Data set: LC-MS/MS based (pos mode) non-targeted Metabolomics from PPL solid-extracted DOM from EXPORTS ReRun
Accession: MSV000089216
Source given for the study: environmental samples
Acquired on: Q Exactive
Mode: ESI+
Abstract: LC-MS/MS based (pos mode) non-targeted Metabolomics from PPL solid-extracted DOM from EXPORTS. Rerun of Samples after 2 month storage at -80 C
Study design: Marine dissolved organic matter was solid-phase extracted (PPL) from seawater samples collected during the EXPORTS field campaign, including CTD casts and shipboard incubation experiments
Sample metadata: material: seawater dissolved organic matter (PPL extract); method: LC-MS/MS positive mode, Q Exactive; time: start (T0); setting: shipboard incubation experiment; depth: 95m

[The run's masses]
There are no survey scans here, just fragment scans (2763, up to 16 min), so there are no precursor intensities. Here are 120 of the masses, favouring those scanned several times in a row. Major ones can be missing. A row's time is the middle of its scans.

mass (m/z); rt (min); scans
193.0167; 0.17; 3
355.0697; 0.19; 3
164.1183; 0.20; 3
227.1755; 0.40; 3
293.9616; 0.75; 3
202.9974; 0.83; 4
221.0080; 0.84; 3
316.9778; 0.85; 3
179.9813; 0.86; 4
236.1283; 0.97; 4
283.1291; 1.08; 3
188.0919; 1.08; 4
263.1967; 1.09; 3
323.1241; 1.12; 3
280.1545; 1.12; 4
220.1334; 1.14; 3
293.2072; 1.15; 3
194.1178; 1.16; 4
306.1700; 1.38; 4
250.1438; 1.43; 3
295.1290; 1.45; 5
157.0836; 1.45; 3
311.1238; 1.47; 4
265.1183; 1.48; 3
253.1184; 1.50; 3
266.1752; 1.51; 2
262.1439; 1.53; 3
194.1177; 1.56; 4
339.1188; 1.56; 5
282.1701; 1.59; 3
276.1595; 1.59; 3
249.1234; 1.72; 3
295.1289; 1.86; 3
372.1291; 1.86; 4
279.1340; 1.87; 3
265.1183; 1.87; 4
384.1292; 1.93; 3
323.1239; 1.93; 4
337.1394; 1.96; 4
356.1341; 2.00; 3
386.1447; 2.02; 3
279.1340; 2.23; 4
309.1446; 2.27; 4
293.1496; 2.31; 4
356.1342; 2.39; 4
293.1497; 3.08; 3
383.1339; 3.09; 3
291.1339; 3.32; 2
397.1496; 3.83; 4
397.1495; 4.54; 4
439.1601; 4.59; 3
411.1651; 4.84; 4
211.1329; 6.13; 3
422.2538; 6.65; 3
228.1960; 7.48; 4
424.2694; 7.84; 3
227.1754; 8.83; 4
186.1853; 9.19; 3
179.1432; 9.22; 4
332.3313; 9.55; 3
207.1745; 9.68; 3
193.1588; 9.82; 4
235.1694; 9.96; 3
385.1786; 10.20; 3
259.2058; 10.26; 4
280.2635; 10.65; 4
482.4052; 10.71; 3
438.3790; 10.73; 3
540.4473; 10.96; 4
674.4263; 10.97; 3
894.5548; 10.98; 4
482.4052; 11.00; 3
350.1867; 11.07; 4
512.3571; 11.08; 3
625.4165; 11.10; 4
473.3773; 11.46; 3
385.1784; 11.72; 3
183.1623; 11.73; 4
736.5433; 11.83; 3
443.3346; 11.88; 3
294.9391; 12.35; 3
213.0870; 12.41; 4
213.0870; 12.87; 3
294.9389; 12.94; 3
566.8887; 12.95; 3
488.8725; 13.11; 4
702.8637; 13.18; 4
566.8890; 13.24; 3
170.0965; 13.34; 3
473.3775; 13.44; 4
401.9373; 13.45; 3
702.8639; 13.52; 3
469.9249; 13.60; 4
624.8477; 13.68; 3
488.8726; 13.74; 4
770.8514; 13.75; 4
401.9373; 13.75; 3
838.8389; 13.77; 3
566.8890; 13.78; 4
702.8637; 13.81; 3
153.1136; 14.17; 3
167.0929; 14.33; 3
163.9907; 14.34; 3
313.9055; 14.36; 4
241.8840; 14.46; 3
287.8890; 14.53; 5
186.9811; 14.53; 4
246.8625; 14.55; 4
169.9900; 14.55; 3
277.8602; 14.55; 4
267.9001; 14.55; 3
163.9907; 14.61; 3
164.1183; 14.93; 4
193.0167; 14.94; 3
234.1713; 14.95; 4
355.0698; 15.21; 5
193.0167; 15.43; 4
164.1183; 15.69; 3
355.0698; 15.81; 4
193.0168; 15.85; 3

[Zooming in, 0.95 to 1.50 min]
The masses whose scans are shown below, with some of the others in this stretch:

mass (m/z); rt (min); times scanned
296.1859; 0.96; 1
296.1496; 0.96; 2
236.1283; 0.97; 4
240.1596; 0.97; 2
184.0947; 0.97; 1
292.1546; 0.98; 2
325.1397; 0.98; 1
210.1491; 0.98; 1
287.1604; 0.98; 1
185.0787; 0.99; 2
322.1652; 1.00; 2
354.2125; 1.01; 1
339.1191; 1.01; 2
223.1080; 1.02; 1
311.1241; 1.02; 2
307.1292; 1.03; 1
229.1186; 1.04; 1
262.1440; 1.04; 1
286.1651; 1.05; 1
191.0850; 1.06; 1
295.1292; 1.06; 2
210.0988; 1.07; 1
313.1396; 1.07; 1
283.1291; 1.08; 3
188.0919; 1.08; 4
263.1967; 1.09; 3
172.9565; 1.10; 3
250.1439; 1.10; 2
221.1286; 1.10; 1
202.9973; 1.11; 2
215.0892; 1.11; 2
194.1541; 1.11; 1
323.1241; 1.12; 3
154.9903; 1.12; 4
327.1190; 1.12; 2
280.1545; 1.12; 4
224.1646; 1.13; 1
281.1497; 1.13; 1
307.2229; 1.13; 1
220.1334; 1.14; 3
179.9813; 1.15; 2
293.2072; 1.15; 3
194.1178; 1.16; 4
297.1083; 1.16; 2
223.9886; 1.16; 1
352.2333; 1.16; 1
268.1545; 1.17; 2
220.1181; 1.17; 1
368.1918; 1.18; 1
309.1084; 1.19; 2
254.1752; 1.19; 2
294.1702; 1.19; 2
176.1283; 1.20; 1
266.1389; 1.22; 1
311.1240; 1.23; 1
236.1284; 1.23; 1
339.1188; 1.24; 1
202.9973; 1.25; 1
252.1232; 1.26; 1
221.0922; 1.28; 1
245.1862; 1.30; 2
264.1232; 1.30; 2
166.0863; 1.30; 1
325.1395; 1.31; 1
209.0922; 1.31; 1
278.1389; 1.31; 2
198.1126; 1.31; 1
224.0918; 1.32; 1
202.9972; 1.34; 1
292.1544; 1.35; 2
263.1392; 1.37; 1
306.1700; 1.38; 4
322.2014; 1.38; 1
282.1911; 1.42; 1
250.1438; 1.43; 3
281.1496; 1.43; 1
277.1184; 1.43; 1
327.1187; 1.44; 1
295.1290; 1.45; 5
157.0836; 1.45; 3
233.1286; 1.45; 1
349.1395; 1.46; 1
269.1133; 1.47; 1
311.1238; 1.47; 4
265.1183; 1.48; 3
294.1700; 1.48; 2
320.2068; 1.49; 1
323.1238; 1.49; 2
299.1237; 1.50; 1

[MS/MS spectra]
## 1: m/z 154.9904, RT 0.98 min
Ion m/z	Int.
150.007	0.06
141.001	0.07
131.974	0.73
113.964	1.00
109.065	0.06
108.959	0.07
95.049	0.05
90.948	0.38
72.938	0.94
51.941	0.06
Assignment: Likely inorganic or metal-containing ion. (p = 0.80)

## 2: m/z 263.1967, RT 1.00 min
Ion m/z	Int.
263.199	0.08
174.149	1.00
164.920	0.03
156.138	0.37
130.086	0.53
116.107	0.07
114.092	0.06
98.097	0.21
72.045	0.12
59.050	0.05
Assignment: Likely formula C12H26N2O4 ([M+H]+, ion C12H27N2O4+). (p = 0.98)

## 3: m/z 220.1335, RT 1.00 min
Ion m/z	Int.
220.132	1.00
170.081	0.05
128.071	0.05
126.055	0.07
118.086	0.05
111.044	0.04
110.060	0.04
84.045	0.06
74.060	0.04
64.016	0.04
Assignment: Assigned product ions: 128.071 C6H10NO2+, 126.055 C6H8NO2+, 118.086 C5H12NO2+, 111.044 C6H7O2+, 110.060 C6H8NO+, 84.045 C4H6NO+. Ion formula probably C13H18NO2+. (p = 0.82)

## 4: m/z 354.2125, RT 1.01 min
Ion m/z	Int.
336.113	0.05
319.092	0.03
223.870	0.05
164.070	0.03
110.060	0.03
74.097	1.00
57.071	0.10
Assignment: Fragments with one fitting formula: 74.097 C4H12N+. Tentative formulas, best first: C15H32NO8+ 0.62.

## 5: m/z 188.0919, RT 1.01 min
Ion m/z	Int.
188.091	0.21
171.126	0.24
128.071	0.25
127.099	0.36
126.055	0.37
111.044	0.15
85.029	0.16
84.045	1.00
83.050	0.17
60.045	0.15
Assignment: Ion formula C8H14NO4+; adduct and structure open. (p = 1.00)

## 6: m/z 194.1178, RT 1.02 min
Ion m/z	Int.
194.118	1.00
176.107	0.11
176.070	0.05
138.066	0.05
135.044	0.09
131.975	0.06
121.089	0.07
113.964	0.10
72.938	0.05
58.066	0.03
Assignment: Assigned product ions: 176.107 C11H14NO+, 135.044 C8H7O2+, 58.066 C3H8N+. Ion formula C11H16NO2+; adduct and structure open. (p = 0.91)

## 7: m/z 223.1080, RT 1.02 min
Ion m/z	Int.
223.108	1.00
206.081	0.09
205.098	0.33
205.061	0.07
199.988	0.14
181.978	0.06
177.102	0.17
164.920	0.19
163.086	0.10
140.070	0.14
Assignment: Mass differences fit NH3 to 206.081, H2O to 205.098, CH2O2 to 177.102, C2H4O2 to 163.086. Assigned product ions: 205.098 C11H13N2O2+, 177.102 C10H13N2O+. Ion formula probably C11H15N2O3+. (p = 0.80)

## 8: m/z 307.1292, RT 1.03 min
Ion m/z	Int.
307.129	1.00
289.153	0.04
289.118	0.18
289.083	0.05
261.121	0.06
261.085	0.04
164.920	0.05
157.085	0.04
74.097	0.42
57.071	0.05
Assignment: Ion formula probably C15H19N2O5+. This scan alone may not settle the call. (p = 0.79)

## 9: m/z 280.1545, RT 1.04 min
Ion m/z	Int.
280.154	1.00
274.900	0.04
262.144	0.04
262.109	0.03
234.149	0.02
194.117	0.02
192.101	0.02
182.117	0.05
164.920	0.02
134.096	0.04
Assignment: Fragments: 262.144 C15H20NO3+, 234.149 C14H20NO2+, 194.117 C11H16NO2+, 192.101 C11H14NO2+, 182.117 C10H16NO2+, 134.096 C9H12N+. Ion formula C15H22NO4+; adduct and structure open. (p = 0.99)

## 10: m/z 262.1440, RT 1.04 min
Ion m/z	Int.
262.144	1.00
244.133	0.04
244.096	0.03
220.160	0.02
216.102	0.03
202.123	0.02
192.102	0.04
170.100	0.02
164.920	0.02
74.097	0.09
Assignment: Fragment formulas: 216.102 C13H14NO2+, 202.123 C13H16NO+, 192.102 C11H14NO2+, 74.097 C4H12N+. Ion formula C15H20NO3+; adduct and structure open. (p = 1.00)

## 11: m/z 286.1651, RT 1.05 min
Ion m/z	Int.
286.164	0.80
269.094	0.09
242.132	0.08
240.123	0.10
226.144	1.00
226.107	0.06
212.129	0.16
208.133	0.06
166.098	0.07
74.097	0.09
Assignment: Mass differences fit C2H6O to 240.123, C2H4O2 to 226.144. Peaks explained: 226.144 C12H20NO3+, 212.129 C11H18NO3+. Ion formula probably C14H24NO5+. (p = 0.80).
Chance of each structure for C14H23NO5 [M+H]+:
- CCOC(=O)C1CC2CC(O)CCC2CN1C(=O)OC, p=0.31
- CC(C)C(NC(=O)CC1(CC(=O)O)CCCC1)C(=O)O, p=0.04
- none of these, p=0.65

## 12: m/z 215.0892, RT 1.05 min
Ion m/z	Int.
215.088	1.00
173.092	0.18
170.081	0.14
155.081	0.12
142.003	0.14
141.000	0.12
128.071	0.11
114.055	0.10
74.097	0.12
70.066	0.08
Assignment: Fragments with one fitting formula: 173.092 C7H13N2O3+, 155.081 C7H11N2O2+, 70.066 C4H8N+. Often a marker: 70.066 (proline immonium); isomers are possible.

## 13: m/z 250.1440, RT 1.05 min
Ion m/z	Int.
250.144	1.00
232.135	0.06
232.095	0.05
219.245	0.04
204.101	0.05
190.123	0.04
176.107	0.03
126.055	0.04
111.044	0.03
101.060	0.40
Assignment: Ion formula C14H20NO3+; adduct and structure open. (p = 0.94)

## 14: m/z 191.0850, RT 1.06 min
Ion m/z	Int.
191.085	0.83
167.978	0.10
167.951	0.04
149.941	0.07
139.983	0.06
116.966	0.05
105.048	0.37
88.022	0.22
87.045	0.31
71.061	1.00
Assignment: Peaks explained: 105.048 C3H9N2S+, 87.045 C4H7O2+, 71.061 C3H7N2+. Likely formula C7H14N2O2S ([M+H]+, ion C7H15N2O2S+). (p = 0.77)

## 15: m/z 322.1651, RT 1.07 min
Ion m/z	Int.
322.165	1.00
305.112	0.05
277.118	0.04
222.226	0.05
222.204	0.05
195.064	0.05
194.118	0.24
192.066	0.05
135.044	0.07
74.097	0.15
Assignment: Ion formula probably C17H24NO5+. (p = 0.54)

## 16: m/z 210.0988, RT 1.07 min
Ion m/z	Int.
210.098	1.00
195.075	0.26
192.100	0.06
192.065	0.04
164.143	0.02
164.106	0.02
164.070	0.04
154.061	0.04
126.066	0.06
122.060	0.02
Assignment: Likely formula C8H11N5O2 ([M+H]+, ion C8H12N5O2+). (p = 0.94). Class: Imidazopyrimidines.
Chance of each structure for C8H11N5O2 [M+H]+:
- 8-hydroxy-6-imino-1,3,9-trimethylpurin-2-one, Cn1c(=N)c2nc(O)n(C)c2n(C)c1=O, p=0.08
- 2-amino-6-methoxy-7,9-dimethylpurin-8-one, COc1nc(N)nc2c1n(C)c(=O)n2C, p=0.06
- 8-Aminocaffeine, Cn1c(=O)c2c(nc(N)n2C)n(C)c1=O, p=0.04
- Cn1c(=O)c2c(nc(O)n2C)n(C)c1=N (in silico), p=0.03
- none of these, p=0.79

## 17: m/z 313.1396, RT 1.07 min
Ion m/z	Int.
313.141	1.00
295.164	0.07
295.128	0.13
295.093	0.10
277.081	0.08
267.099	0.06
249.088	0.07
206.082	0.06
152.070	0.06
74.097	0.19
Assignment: Mass differences fit C2H6O to 267.099. Ion formula probably C14H21N2O6+. (p = 0.64).
Chance of each structure for C14H20N2O6 [M+H]+:
- CCOC(=O)C(CC(=O)OC)c1c(C)n(C)c(=O)n(C)c1=O, p=0.12
- none of these, p=0.88

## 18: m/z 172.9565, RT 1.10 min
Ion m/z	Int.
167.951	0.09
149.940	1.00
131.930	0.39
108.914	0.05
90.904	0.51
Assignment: Likely inorganic or metal-containing ion. (p = 0.80)

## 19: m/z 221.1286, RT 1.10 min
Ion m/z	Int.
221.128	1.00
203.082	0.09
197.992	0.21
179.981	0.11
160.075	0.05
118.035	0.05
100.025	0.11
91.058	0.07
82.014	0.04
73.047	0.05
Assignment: Ion formula probably C12H17N2O2+.

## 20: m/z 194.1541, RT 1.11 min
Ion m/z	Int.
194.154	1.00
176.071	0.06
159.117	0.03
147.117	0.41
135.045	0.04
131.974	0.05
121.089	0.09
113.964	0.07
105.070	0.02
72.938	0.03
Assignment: Ion formula C12H20NO+; adduct and structure open. (p = 0.91)

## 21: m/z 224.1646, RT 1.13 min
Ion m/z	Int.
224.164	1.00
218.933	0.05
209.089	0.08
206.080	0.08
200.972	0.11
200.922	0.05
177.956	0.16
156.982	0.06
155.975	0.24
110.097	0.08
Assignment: Ion formula probably C13H22NO2+. This scan alone may not settle the call.

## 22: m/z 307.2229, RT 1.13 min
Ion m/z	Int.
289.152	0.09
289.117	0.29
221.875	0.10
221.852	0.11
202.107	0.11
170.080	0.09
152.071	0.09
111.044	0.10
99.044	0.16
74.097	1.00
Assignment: Fragments with one fitting formula: 99.044 C5H7O2+, 74.097 C4H12N+.

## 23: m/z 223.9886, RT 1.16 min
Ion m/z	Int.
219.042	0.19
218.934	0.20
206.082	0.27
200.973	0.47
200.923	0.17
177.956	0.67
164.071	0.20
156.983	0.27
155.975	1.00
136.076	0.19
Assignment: Likely inorganic or metal-containing ion. (p = 0.80)

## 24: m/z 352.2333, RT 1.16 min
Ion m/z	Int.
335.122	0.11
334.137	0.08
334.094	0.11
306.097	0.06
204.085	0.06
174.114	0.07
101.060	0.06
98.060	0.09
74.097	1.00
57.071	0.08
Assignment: Fragments with one fitting formula: 101.060 C5H9O2+, 98.060 C5H8NO+, 74.097 C4H12N+. Tentative formulas, best first: C16H34NO7+ 0.50.

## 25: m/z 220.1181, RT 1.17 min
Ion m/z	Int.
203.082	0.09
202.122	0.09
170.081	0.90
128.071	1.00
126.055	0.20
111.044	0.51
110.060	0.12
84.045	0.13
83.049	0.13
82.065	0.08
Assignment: Assigned product ions: 170.081 C8H12NO3+, 128.071 C6H10NO2+, 126.055 C6H8NO2+, 111.044 C6H7O2+, 84.045 C4H6NO+, 83.049 C5H7O+. Likely formula C9H17NO5 ([M+H]+, ion C9H18NO5+). (p = 0.96) Class: Organooxygen compounds.

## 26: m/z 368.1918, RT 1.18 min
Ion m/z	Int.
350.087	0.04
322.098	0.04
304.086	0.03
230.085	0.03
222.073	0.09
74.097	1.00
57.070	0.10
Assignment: Fragments with one fitting formula: 74.097 C4H12N+, 57.070 C4H9+. Tentative formulas, best first: C15H30NO9+ 0.53.

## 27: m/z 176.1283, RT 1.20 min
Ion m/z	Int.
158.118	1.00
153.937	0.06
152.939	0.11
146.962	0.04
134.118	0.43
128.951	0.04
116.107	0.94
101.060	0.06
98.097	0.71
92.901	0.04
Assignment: Likely formula C8H17NO3 ([M+H]+, ion C8H18NO3+). (p = 0.97).
Chance of each structure for C8H17NO3 [M+H]+:
- N,N-bis(2-hydroxypropyl)acetamide, CC(=O)N(CC(C)O)CC(C)O, p=0.12
- none of these, p=0.88

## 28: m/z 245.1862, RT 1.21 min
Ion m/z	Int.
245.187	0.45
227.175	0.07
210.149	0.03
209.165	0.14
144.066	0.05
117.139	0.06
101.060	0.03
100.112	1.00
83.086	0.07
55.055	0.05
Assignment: Peaks explained: 227.175 C12H23N2O2+, 209.165 C12H21N2O+, 117.139 C6H17N2+, 100.112 C6H14N+, 83.086 C6H11+, 55.055 C4H7+. Likely formula C12H24N2O3 ([M+H]+, ion C12H25N2O3+). (p = 0.98).
Chance of each structure for C12H24N2O3 [M+H]+:
- 6-(6-aminohexylamino)-6-oxohexanoic acid, NCCCCCCNC(=O)CCCCC(=O)O (in silico), p=0.22
- none of these, p=0.78

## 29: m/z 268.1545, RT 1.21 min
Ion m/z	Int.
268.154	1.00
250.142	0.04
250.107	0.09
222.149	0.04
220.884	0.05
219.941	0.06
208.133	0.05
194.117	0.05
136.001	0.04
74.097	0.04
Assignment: Mass differences fit CH2O2 to 222.149, C2H4O2 to 208.133. Peaks explained: 222.149 C13H20NO2+, 208.133 C12H18NO2+, 194.117 C11H16NO2+, 74.097 C4H12N+. Ion formula probably C14H22NO4+.

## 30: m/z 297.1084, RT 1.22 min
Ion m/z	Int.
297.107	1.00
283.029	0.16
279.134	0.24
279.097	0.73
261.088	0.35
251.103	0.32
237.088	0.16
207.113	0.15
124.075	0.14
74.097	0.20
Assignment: Mass differences fit 2 H2O to 261.088, CH2O2 to 251.103, C2H4O2 to 237.088. Fragments with one fitting formula: 74.097 C4H12N+.

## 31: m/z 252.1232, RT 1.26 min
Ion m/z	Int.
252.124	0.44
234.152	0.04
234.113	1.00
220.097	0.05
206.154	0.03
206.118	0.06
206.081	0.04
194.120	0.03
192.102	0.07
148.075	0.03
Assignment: Fragment formulas: 234.113 C13H16NO3+, 206.118 C12H16NO2+, 192.102 C11H14NO2+. Likely formula C13H17NO4 ([M+H]+, ion C13H18NO4+). (p = 0.89)

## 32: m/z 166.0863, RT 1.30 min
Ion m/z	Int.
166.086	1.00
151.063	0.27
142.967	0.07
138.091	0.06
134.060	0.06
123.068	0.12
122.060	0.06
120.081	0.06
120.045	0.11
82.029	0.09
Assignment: Ion formula C9H12NO2+; adduct and structure open. (p = 1.00)

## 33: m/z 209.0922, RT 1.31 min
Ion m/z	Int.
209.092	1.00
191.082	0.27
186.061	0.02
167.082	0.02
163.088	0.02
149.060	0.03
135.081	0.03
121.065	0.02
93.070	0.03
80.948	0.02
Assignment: Mass differences fit H2O to 191.082. Likely Allobarbital, C=CCC1(CC=C)C(=O)NC(=O)NC1=O (C10H12N2O3, [M+H]+). (p = 0.88). Class: Diazines.
Chance of each structure for C10H12N2O3 [M+H]+:
- Allobarbital, C=CCC1(CC=C)C(=O)NC(=O)NC1=O, p=0.88
- none of these, p=0.12

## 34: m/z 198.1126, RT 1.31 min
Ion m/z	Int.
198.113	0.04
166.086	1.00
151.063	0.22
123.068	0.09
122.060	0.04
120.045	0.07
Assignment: Likely formula C10H15NO3 ([M+H]+, ion C10H16NO3+). (p = 0.98)

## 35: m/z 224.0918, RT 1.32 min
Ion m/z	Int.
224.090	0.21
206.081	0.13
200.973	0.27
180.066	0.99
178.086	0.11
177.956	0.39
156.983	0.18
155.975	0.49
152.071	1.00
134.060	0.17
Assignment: Peaks explained: 206.081 C11H12NO3+, 180.066 C9H10NO3+, 152.071 C8H10NO2+, 134.060 C8H8NO+. Ion formula C11H14NO4+; adduct and structure open. (p = 0.98)

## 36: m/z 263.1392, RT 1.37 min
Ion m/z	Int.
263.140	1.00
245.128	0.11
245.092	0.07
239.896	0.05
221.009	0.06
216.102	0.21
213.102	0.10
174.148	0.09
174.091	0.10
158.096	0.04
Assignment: Likely formula C14H18N2O3 ([M+H]+, ion C14H19N2O3+). (p = 0.83)

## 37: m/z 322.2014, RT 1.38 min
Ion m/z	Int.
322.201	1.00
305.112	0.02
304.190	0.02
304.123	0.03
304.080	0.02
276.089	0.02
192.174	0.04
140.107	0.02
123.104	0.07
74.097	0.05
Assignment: Peaks explained: 140.107 C8H14NO+, 74.097 C4H12N+. Ion formula C18H28NO4+; adduct and structure open. (p = 0.99)

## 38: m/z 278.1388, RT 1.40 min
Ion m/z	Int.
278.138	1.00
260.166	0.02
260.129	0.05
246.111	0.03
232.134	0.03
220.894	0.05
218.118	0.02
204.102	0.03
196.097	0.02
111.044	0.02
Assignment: Ion formula C15H20NO4+; adduct and structure open. (p = 0.99)

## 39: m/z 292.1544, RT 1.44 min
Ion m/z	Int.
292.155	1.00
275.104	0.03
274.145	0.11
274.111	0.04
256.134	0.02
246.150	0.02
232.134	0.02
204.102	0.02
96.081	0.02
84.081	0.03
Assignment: Ion formula C16H22NO4+; adduct and structure open. (p = 0.98)

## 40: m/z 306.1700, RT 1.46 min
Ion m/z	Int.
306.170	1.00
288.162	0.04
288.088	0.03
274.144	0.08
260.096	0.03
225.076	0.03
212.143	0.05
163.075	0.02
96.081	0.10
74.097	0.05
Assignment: Mass differences fit CH4O to 274.144. Likely formula C17H23NO4 ([M+H]+, ion C17H24NO4+). (p = 0.84).
Chance of each structure:
- C=CCON=C(CCC)C1C(=O)CC(C)(C)C(C(=O)OC)C1=O as [M+H-H2O]+, p=0.05
- O=C(O)C1CCC2CC(C(=O)O)(C3CC4CC3CN4)C=CC21 as [M+H]+, p=0.04
- O=C(O)C1CCC2C=CC(C(=O)O)(C3CC4CC3CN4)CC21 as [M+H]+, p=0.04
- none of these, p=0.87

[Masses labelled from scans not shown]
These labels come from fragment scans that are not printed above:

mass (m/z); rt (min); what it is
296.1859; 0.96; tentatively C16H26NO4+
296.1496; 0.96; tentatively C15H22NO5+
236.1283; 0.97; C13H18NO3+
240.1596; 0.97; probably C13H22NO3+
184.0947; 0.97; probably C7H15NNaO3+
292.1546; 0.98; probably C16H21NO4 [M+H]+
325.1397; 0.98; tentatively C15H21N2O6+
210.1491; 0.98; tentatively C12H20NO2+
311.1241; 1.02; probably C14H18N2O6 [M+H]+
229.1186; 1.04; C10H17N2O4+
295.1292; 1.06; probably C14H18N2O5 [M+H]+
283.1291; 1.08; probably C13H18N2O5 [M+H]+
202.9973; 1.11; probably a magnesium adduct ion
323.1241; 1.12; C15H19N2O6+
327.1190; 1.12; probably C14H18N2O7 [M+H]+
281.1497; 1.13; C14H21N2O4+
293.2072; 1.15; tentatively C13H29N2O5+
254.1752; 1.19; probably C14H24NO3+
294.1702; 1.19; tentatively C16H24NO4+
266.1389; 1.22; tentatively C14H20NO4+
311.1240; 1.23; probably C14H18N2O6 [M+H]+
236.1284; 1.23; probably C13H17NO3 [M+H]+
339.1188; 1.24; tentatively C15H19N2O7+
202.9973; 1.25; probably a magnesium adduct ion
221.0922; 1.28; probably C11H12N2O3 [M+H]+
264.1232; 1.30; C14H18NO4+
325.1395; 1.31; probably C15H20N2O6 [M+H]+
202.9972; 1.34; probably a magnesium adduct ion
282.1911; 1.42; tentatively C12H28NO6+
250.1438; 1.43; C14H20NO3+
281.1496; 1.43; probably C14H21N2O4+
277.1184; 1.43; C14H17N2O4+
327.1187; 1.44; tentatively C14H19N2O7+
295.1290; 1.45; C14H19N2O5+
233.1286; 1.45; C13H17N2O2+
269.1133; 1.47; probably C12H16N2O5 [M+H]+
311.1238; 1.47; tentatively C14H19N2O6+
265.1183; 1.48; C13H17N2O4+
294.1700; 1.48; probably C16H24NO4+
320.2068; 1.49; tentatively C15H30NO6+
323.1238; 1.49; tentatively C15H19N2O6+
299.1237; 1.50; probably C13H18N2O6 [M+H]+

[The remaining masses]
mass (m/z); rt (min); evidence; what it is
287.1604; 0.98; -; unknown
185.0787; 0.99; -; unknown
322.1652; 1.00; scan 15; tentatively C17H24NO5+
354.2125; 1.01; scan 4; unknown
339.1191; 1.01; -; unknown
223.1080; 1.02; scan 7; tentatively C11H15N2O3+
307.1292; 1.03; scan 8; tentatively C15H19N2O5+
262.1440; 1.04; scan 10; C15H20NO3+
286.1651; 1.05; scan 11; tentatively C14H24NO5+
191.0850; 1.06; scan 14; probably C7H14N2O2S [M+H]+
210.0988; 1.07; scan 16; probably C8H11N5O2 [M+H]+
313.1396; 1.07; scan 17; tentatively C14H21N2O6+
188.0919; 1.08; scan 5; C8H14NO4+
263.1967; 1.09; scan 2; probably C12H26N2O4 [M+H]+
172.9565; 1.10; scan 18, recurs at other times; probably an inorganic or metal-containing ion (perhaps background, or a peak's tail)
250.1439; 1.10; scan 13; C14H20NO3+
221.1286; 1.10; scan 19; tentatively C12H17N2O2+
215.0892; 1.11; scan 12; unknown
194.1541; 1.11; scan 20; C12H20NO+
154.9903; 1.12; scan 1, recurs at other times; probably an inorganic or metal-containing ion (perhaps background, or a peak's tail)
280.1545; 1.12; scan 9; C15H22NO4+
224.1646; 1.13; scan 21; tentatively C13H22NO2+
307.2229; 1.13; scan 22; unknown
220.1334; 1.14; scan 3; tentatively C13H18NO2+
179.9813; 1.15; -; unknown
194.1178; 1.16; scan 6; C11H16NO2+
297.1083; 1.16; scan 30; unknown
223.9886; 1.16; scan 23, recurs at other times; probably an inorganic or metal-containing ion (perhaps background, or a peak's tail)
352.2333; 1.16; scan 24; unknown
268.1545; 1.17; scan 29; tentatively C14H22NO4+
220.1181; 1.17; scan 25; probably C9H17NO5 [M+H]+
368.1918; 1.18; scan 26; unknown
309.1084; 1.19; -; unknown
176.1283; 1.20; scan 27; probably C8H17NO3 [M+H]+
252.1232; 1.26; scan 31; probably C13H17NO4 [M+H]+
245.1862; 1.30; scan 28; probably C12H24N2O3 [M+H]+
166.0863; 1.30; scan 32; C9H12NO2+
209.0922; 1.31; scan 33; likely Allobarbital, C10H12N2O3 [M+H]+
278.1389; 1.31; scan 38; C15H20NO4+
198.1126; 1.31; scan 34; probably C10H15NO3 [M+H]+
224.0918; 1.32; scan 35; C11H14NO4+
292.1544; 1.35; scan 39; C16H22NO4+
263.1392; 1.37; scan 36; probably C14H18N2O3 [M+H]+
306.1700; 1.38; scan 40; probably C17H23NO4 [M+H]+
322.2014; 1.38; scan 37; C18H28NO4+
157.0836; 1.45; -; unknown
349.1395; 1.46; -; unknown